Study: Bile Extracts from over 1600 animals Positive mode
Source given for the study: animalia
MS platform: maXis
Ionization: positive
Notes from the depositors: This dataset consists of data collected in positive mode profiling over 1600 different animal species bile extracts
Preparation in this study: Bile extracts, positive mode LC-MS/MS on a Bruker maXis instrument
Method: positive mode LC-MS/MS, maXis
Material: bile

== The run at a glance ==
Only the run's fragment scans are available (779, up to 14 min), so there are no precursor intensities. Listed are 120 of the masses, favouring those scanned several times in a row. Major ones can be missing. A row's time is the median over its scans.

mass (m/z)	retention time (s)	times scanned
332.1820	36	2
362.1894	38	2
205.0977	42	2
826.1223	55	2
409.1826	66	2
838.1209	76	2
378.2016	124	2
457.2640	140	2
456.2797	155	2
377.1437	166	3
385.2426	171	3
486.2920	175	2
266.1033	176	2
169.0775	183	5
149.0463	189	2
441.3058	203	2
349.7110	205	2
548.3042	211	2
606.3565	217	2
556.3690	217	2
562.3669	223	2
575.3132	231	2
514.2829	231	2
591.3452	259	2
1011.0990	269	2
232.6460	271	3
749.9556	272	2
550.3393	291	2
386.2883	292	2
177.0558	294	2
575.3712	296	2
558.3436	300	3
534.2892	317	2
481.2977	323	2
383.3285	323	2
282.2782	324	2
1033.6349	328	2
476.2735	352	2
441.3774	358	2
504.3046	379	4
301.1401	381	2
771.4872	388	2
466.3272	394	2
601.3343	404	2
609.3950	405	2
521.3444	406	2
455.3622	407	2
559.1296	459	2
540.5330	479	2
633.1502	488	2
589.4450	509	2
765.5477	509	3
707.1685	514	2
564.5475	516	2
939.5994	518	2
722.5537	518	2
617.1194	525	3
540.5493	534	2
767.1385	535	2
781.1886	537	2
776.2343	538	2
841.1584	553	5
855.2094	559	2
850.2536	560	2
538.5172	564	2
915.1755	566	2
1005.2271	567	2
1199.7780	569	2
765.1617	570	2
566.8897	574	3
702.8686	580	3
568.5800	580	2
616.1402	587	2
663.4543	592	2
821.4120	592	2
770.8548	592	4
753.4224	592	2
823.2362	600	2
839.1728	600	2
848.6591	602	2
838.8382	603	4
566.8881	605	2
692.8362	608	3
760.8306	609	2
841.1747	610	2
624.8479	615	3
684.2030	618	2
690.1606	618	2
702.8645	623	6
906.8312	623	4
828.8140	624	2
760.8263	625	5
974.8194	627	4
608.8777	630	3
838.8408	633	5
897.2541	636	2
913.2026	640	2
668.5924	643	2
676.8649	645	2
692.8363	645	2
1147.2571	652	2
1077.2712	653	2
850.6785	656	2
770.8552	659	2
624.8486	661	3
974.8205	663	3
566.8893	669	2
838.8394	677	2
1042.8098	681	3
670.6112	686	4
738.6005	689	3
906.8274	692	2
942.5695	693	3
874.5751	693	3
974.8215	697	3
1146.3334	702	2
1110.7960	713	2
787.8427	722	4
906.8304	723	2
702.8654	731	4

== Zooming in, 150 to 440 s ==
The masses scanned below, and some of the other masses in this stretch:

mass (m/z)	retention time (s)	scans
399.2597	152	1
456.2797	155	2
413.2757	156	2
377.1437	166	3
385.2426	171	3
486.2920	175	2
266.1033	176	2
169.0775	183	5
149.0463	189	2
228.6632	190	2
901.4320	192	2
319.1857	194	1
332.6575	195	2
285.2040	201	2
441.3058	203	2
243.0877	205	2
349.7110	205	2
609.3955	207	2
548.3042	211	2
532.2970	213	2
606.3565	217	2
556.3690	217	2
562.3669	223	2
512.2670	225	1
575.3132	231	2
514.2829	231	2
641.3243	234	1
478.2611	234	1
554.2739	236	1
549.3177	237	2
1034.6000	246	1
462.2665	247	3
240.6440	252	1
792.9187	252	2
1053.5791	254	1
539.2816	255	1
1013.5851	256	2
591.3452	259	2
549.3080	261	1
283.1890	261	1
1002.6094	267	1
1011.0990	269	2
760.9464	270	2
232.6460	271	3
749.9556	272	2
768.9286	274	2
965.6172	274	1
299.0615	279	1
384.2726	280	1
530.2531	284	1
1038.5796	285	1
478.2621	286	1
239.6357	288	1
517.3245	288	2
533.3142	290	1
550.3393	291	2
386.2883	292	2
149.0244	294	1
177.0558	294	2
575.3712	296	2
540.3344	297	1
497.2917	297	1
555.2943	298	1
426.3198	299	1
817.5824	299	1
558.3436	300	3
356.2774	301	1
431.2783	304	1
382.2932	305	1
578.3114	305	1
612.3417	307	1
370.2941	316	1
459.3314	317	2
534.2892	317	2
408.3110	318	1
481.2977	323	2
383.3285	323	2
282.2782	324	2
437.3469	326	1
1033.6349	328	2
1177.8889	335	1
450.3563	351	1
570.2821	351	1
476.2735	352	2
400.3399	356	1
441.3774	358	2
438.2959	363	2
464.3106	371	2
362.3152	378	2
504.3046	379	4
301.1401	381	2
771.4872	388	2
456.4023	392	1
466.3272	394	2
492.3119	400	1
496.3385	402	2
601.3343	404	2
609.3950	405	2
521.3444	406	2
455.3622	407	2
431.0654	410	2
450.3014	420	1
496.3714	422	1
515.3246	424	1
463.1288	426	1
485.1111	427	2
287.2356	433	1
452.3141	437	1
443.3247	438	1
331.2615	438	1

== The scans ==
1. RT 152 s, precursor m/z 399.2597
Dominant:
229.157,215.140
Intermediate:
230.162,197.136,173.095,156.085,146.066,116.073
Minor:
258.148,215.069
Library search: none. No formula scored well. Low-mass fragments fit 116.073 C5H10NO2+.

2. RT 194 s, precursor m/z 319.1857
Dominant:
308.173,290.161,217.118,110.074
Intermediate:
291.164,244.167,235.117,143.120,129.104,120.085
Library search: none. Candidate ion formulas, none certain: C14H27N2O6+ 0.23. Low-mass fragments fit 143.120 C7H15N2O+.

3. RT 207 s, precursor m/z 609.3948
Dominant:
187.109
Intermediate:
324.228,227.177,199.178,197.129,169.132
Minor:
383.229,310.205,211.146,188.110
[M+H]+ of C30H52N6O7; a weak lead is CCC(C)C(N)C(=O)NC(CC(C)C)C(=O)N1CCCC1C(=O)NC(C(=O)N1CCCC1C(=O)NC(C)C(=O)O)C(C)C or something close to it. Class: Polypeptides.
Peak assignments: m/z 227.177 C12H23N2O2+; m/z 211.146 C11H19N2O2+; m/z 197.129 C10H17N2O2+; m/z 187.109 C8H15N2O3+
Chance of each structure for C30H52N6O7 [M+H]+: CCC(C)C(N)C(=O)NC(CC(C)C)C(=O)N1CCCC1C(=O)NC(C(=O)N1CCCC1C(=O)NC(C)C(=O)O)C(C)C: 0.17; CC(C)CC(N)C(=O)NC(CC(C)C)C(=O)N1CCCC1C(=O)NC(C(=O)N1CCCC1C(=O)NC(C)C(=O)O)C(C)C (in silico): 0.03; other: 0.80

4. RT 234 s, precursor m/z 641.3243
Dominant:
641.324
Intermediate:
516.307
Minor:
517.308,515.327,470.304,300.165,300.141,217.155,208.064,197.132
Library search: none. No formula scored well.

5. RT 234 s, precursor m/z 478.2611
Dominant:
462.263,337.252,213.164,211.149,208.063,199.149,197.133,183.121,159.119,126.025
Best ion formula, uncertain: C26H40NO5S+.
Peak assignments: m/z 337.252 C24H33O+ loss of C2H7NO4S; m/z 213.164 C16H21+; m/z 211.149 C16H19+; m/z 208.063 C10H10NO4+; m/z 199.149 C15H19+; m/z 197.133 C15H17+; m/z 183.121 C11H19S+; m/z 159.119 C12H15+

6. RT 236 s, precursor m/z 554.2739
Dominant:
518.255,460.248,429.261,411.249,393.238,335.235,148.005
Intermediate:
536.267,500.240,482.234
C26H45NNaO8S+; most likely C26H45NO8S as [M+Na]+. No structure assigned.
Peak assignments: m/z 536.267 C26H43NNaO7S+ loss of H2O; m/z 429.261 C24H38NaO5+ loss of C2H7NO3S
Chance of each structure for C26H45NO8S [M+Na]+: CC(CCC(=O)NCCS(=O)(=O)O)C1C(O)CC2C3C(O)CC4CC(O)CCC4(C)C3CC(O)C21C (in silico): 0.07; CC(CCC(=O)NCCS(=O)(=O)O)C1CCC2(O)C3C(O)CC4CC(O)CC(O)C4(C)C3CCC12C: 0.05; other: 0.88

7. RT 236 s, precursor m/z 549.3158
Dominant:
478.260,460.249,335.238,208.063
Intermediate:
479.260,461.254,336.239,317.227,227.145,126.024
Appears at about the same time as scan 6, and the two masses fit one molecule, C26H45NO8S, as [M+Na]+ there and [M+NH4]+ here. So this ion is probably C26H49N2O8S+.
Peak assignments: m/z 479.260 C25H39N2O5S+; m/z 317.227 C16H33N2O2S+; m/z 227.145 C16H19O+; m/z 208.063 C10H10NO4+; m/z 126.024 C2H8NO3S+

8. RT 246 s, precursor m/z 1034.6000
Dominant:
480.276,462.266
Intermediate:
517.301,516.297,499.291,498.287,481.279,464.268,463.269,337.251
Best ion formula, uncertain: C46H92N5O16S2+. Another ion of the same compound would help confirm this.

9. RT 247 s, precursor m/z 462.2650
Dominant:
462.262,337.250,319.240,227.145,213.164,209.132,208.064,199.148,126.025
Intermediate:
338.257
Best ion formula, uncertain: C26H40NO4S+.
Peak assignments: m/z 227.145 C16H19O+; m/z 213.164 C16H21+; m/z 209.132 C16H17+; m/z 199.148 C15H19+

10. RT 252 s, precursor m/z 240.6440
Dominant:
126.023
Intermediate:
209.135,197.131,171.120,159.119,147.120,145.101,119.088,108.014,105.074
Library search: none. No formula scored well.

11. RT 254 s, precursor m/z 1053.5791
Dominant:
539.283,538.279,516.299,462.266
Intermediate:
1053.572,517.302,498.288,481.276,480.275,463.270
Ion formula C52H90N2NaO14S2+; adduct and structure open.

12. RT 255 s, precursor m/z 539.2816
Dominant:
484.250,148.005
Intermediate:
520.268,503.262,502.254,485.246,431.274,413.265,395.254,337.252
Likely Taurocholic acid, CC(CCC(=O)NCCS(=O)(=O)O)C1CCC2C3C(O)CC4CC(O)CCC4(C)C3CC(O)C12C or a close isomer (C26H45NO7S, [M+Na]+). What was isolated is the M+1 isotope of that ion.

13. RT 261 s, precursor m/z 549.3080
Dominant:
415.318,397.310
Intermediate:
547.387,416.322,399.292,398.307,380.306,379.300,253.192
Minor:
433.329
Ion formula C27H49O9S+; adduct and structure open. A better scan would help confirm this.

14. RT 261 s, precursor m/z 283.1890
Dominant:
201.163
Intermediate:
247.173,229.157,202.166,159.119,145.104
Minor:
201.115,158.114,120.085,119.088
C16H27O4+; most likely C16H26O4 as [M+H]+. No structure assigned.
Peak assignments: m/z 247.173 C16H23O2+ loss of 2 H2O; m/z 201.163 C15H21+; m/z 201.115 C10H17O4+ loss of C6H10

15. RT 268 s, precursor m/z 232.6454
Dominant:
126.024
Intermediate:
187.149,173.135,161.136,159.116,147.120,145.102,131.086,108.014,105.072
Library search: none. No formula scored well.

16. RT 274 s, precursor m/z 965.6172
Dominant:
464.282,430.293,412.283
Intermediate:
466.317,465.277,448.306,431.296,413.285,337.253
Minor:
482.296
Best ion formula, uncertain: C54H93O10S2+. Another ion of the same compound would help confirm this.
Peak assignments: m/z 337.253 C24H33O+

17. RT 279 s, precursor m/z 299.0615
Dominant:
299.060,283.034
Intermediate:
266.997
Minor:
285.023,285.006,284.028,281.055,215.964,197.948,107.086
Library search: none. Candidate ion formulas, none certain: C8H16N2O8P+ 0.27; C10H11N4O7+ 0.20. Neutral losses: H2O to 281.055.

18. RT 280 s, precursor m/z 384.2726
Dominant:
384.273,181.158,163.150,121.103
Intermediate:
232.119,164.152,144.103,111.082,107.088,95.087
C21H38NO5+; most likely C21H37NO5 as [M+H]+. No structure assigned.
Peak assignments: m/z 384.273 precursor; m/z 232.119 C10H18NO5+ loss of C11H20; m/z 181.158 C12H21O+; m/z 163.150 C12H19+; m/z 144.103 C7H14NO2+; m/z 121.103 C9H13+; m/z 111.082 C7H11O+; m/z 107.088 C8H11+; m/z 95.087 C7H11+

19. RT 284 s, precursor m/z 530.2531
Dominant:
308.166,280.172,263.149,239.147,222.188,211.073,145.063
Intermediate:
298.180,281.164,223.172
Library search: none. No formula scored well.

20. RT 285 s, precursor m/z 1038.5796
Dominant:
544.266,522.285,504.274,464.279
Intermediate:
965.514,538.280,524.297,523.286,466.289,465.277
Best ion formula, uncertain: C52H93O16S2+. What was isolated is the M+1 isotope of that ion.

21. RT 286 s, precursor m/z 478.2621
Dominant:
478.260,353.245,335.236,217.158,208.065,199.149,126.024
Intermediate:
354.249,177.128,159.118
C26H40NO5S+; most likely C26H39NO5S as [M+H]+. No structure assigned. Class: Steroids and steroid derivatives.
Peak assignments: m/z 478.260 precursor; m/z 335.236 C24H31O+; m/z 217.158 C15H21O+; m/z 208.065 C7H14NO4S+; m/z 199.149 C15H19+; m/z 177.128 C12H17O+; m/z 159.118 C12H15+; m/z 126.024 C2H8NO3S+
Chance of each structure: CC(CCC(=O)NCCS(=O)(=O)O)C1CCC2C3C=CC4=CC(=O)CCC4(C)C3CCC12C as [M+H]+ (in silico): 0.17; CC(CCC(=O)NCCS(=O)(=O)O)C1CCC2C3C(O)CC4=CC(=O)CCC4(C)C3CCC12C as [M+H-H2O]+: 0.06; other: 0.77

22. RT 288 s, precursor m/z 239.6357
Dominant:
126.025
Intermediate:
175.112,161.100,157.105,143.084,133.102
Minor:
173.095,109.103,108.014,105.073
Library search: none. No formula scored well.

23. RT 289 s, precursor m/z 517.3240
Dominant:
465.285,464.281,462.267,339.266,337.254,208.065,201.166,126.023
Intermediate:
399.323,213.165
[M+NH4]+ of C26H45NO6S; best candidate, uncertain: Taurodeoxycholic acid, CC(CCC(=O)NCCS(=O)(=O)O)C1CCC2C3CCC4CC(O)CCC4(C)C3CC(O)C12C. Class: Steroids and steroid derivatives.
Peak assignments: m/z 464.281 C26H42NO4S+ loss of 2 H2O + NH3; m/z 399.323 C22H43N2O4+ loss of C4H6O2S; m/z 339.266 C19H35N2O3+ loss of C7H14O3S; m/z 213.165 C16H21+; m/z 208.065 C7H14NO4S+; m/z 201.166 C15H21+; m/z 126.023 C2H8NO3S+
Chance of each structure for C26H45NO6S [M+NH4]+: Taurodeoxycholic acid, CC(CCC(=O)NCCS(=O)(=O)O)C1CCC2C3CCC4CC(O)CCC4(C)C3CC(O)C12C: 0.56; CC(CCC(=O)NCCS(=O)(=O)O)C1CCC2C3C(O)CC4CCCCC4(C)C3CC(O)C12C: 0.05; CC(CCC(=O)NCCS(=O)(=O)O)C1CCC2C1C(C)CC1C2C(O)CC2CC(O)CCC21C: 0.04; other: 0.35

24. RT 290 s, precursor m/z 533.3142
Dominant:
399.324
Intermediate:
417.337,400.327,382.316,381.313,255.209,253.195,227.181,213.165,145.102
Ion formula C27H49O8S+; adduct and structure open. Some main peaks are unassigned, so the spectrum may be mixed.

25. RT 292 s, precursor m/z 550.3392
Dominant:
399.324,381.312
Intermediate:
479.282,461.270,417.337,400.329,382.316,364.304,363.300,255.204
Ion formula C27H52NO8S+; adduct and structure open.

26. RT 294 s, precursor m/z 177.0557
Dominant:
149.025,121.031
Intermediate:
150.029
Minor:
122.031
Ion formula C10H9O3+; adduct and structure open. A better scan would help confirm this.
Peak assignments: m/z 149.025 C8H5O3+ loss of C2H4
Chance of each structure for C10H10O4 [M+H-H2O]+: Monoethyl phthalate, CCOC(=O)c1ccccc1C(=O)O: 0.32; other: 0.68

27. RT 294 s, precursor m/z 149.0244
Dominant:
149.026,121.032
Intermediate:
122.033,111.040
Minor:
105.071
Best ion formula, uncertain: C8H5O3+. A better scan would help confirm this.

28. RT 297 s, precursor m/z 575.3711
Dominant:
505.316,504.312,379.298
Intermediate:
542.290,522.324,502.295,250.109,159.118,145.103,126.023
[M+NH4]+ of C29H51NO7S; a weak lead is CC(CCCC(C)C1CCC2C3C(O)CC4CC(O)CCC4(C)C3CC(O)C12C)C(=O)NCCS(=O)(=O)O or something close to it. A better scan would help confirm this.
Peak assignments: m/z 522.324 C29H48NO5S+ loss of 2 H2O + NH3; m/z 504.312 C29H46NO4S+; m/z 250.109 C13H16NO4+; m/z 159.118 C12H15+; m/z 145.103 C11H13+; m/z 126.023 C2H8NO3S+
Chance of each structure for C29H51NO7S [M+NH4]+: CC(CCCC(C)C1CCC2C3C(O)CC4CC(O)CCC4(C)C3CC(O)C12C)C(=O)NCCS(=O)(=O)O: 0.21; CC(CCCC(C)C1CCC2C3C(O)CC4CC(O)CC(O)C4(C)C3CCC12C)C(=O)NCCS(=O)(=O)O: 0.03; other: 0.76

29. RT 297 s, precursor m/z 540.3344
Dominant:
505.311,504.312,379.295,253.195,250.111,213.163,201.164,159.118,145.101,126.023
Ion formula C29H50NO6S+; adduct and structure open.
Peak assignments: m/z 253.195 C19H25+; m/z 201.164 C15H21+; m/z 159.118 C12H15+; m/z 145.101 C11H13+; m/z 126.023 C2H8NO3S+
Chance of each structure for C29H51NO7S [M+H-H2O]+: CC(CCCC(C)C1CCC2C3C(O)CC4CC(O)CCC4(C)C3CC(O)C12C)C(=O)NCCS(=O)(=O)O: 0.26; other: 0.74

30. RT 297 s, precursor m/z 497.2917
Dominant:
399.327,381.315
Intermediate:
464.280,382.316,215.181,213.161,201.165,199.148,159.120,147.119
Ion formula C27H45O6S+; adduct and structure open.
Peak assignments: m/z 399.327 C27H43O2+ loss of H2O4S; m/z 215.181 C16H23+; m/z 201.165 C15H21+; m/z 199.148 C15H19+; m/z 159.120 C9H19S+; m/z 147.119 C11H15+

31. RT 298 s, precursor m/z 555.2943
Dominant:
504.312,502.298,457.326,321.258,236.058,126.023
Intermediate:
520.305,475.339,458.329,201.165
C27H48NaO8S+; most likely C27H48O8S as [M+Na]+. No structure assigned. A better scan would help confirm this.
Peak assignments: m/z 475.339 C27H48NaO5+ loss of SO3; m/z 201.165 C15H21+

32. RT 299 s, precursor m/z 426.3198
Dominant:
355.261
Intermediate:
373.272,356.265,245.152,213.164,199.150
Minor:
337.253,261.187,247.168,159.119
Ion formula C24H44NO5+; adduct and structure open. A better scan would help confirm this.

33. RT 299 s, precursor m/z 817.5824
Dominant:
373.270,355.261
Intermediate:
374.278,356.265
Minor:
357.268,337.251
Ion formula C48H81O10+; adduct and structure open. A better scan would help confirm this.

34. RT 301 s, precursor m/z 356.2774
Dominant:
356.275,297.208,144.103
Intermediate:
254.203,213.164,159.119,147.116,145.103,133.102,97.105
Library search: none. Candidate ion formulas, none certain: C20H38NO4+ 0.61. Assuming C20H38NO4+: peaks explained: 297.208 C17H29O4+, 159.119 C12H15+, 147.116 C11H15+, 145.103 C11H13+, 133.102 C10H13+. Neutral losses: C3H9N to 297.208.

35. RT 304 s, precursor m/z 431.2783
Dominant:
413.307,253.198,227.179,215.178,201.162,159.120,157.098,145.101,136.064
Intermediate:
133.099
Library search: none. No formula scored well.

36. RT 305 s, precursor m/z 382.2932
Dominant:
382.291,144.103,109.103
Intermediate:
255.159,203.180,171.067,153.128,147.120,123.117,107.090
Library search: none. No formula scored well. Low-mass fragments fit 109.103 C8H13+.

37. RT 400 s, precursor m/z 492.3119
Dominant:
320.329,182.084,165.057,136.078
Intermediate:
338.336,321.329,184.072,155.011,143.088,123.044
Best ion formula, uncertain: C31H42NO4+. Class: Carboxylic acids and derivatives.
Peak assignments: m/z 182.084 C9H12NO3+; m/z 165.057 C9H9O3+; m/z 143.088 C11H11+; m/z 136.078 C8H10NO+; m/z 123.044 C7H7O2+

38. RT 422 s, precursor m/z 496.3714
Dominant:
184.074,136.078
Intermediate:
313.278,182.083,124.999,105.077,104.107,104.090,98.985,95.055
Best ion formula, uncertain: C25H55NO6P+.
Peak assignments: m/z 313.278 C19H37O3+; m/z 184.074 C5H15NO4P+; m/z 182.083 C9H12NO3+; m/z 136.078 C8H10NO+; m/z 124.999 C2H6O4P+; m/z 104.107 C5H14NO+; m/z 98.985 H4O4P+

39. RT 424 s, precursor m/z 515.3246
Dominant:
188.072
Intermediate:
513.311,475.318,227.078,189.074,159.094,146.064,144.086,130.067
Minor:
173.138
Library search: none. No formula scored well.

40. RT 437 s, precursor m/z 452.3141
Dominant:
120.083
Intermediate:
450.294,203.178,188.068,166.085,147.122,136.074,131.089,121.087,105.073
Ion formula C29H42NO3+; adduct and structure open. A better scan would help confirm this.

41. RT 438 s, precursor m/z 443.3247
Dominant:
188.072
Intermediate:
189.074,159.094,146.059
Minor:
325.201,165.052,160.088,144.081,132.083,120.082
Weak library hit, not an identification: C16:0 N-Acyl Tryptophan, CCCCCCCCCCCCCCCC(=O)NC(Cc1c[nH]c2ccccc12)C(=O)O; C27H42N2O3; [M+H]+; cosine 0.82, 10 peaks. No formula scored well. Low-mass fragments fit 120.082 C8H10N+.

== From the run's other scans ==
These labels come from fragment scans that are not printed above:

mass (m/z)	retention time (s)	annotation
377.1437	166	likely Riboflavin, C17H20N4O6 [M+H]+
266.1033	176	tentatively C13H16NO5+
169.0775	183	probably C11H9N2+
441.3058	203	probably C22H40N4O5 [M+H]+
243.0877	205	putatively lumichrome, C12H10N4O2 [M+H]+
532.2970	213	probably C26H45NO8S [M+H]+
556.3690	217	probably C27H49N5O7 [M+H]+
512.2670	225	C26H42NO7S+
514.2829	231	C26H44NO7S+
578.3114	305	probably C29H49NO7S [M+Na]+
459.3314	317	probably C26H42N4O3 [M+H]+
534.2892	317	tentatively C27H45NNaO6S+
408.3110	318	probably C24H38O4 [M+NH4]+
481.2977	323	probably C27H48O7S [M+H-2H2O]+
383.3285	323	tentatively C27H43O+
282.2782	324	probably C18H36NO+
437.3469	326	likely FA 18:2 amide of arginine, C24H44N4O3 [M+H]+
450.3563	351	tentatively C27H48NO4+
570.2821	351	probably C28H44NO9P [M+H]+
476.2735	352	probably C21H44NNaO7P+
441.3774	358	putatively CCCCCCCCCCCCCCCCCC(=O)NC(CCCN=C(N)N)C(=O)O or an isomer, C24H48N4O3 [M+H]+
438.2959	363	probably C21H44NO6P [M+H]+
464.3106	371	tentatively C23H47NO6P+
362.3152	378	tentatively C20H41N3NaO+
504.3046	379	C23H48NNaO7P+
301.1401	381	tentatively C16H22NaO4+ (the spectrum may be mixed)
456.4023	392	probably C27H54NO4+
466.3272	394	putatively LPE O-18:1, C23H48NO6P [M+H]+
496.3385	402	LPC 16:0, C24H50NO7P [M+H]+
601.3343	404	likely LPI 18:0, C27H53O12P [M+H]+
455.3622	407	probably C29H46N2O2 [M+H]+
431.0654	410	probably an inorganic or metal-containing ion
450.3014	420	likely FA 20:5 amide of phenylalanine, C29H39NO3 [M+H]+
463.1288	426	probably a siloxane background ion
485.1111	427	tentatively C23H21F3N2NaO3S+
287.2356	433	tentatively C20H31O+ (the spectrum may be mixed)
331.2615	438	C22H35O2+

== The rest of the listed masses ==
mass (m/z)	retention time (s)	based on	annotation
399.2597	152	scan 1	no label
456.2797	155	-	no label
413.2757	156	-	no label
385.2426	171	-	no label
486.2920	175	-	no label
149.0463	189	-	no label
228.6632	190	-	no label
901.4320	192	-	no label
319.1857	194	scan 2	no label
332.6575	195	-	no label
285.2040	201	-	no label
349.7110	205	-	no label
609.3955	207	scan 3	tentatively CCC(C)C(N)C(=O)NC(CC(C)C)C(=O)N1CCCC1C(=O)NC(C(=O)N1CCCC1C(=O)NC(C)C(=O)O)C(C)C or an isomer, C30H52N6O7 [M+H]+
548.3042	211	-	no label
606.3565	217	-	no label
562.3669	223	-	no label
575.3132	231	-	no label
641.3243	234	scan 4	no label
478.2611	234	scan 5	tentatively C26H40NO5S+
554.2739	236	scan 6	probably C26H45NO8S [M+Na]+
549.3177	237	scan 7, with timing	probably [M+NH4]+ of the molecule that gives 554.2739 (C26H45NO8S)
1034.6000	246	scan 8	tentatively C46H92N5O16S2+
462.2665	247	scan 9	tentatively C26H40NO4S+
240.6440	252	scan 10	no label
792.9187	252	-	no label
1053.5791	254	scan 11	C52H90N2NaO14S2+
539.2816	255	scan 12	perhaps an isotope peak of C26H45NNaO7S+
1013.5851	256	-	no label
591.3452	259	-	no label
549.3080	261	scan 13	probably C27H49O9S+
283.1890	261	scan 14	probably C16H26O4 [M+H]+
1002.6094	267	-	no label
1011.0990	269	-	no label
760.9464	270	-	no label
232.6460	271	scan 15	no label
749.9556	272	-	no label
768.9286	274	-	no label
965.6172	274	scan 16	tentatively C54H93O10S2+
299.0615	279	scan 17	no label
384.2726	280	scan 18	probably C21H37NO5 [M+H]+
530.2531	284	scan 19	no label
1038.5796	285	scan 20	perhaps an isotope peak of C52H93O16S2+
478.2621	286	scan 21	probably C26H39NO5S [M+H]+
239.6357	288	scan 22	no label
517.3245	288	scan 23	tentatively Taurodeoxycholic acid, C26H45NO6S [M+NH4]+
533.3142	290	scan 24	probably C27H49O8S+ (the spectrum may be mixed)
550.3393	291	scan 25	probably C27H52NO8S+
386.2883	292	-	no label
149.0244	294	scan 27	tentatively C8H5O3+
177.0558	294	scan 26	probably C10H9O3+
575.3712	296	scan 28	tentatively CC(CCCC(C)C1CCC2C3C(O)CC4CC(O)CCC4(C)C3CC(O)C12C)C(=O)NCCS(=O)(=O)O or an isomer, C29H51NO7S [M+NH4]+
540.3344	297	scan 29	C29H50NO6S+
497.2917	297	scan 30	C27H45O6S+
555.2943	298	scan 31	probably C27H48O8S [M+Na]+
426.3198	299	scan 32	probably C24H44NO5+
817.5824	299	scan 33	probably C48H81O10+
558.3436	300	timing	probably [M+H]+ of the molecule that gives 575.3712 (C29H51NO7S)
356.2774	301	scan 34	no label
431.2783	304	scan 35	no label
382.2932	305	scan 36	no label
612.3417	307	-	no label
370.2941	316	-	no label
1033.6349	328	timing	probably [2M+H]+ of the molecule that gives 481.2977 (C27H48O7S)
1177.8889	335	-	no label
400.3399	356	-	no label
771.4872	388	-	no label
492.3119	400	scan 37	tentatively C31H42NO4+
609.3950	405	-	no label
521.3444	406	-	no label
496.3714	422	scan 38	tentatively C25H55NO6P+
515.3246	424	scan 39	no label
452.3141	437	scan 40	probably C29H42NO3+
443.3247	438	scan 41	no label

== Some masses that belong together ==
- At 236 s, 2 masses probably come from one molecule, C26H45NO8S: 554.2739 [M+Na]+ and 549.3177 [M+NH4]+.
- At 296 s, 2 masses probably come from one molecule, tentatively CC(CCCC(C)C1CCC2C3C(O)CC4CC(O)CCC4(C)C3CC(O)C12C)C(=O)NCCS(=O)(=O)O or an isomer (C29H51NO7S): 575.3712 [M+NH4]+ and 558.3436 [M+H]+.
- At 323 s, 2 masses probably come from one molecule, C27H48O7S: 481.2977 [M+H-2H2O]+ and 1033.6349 [2M+H]+.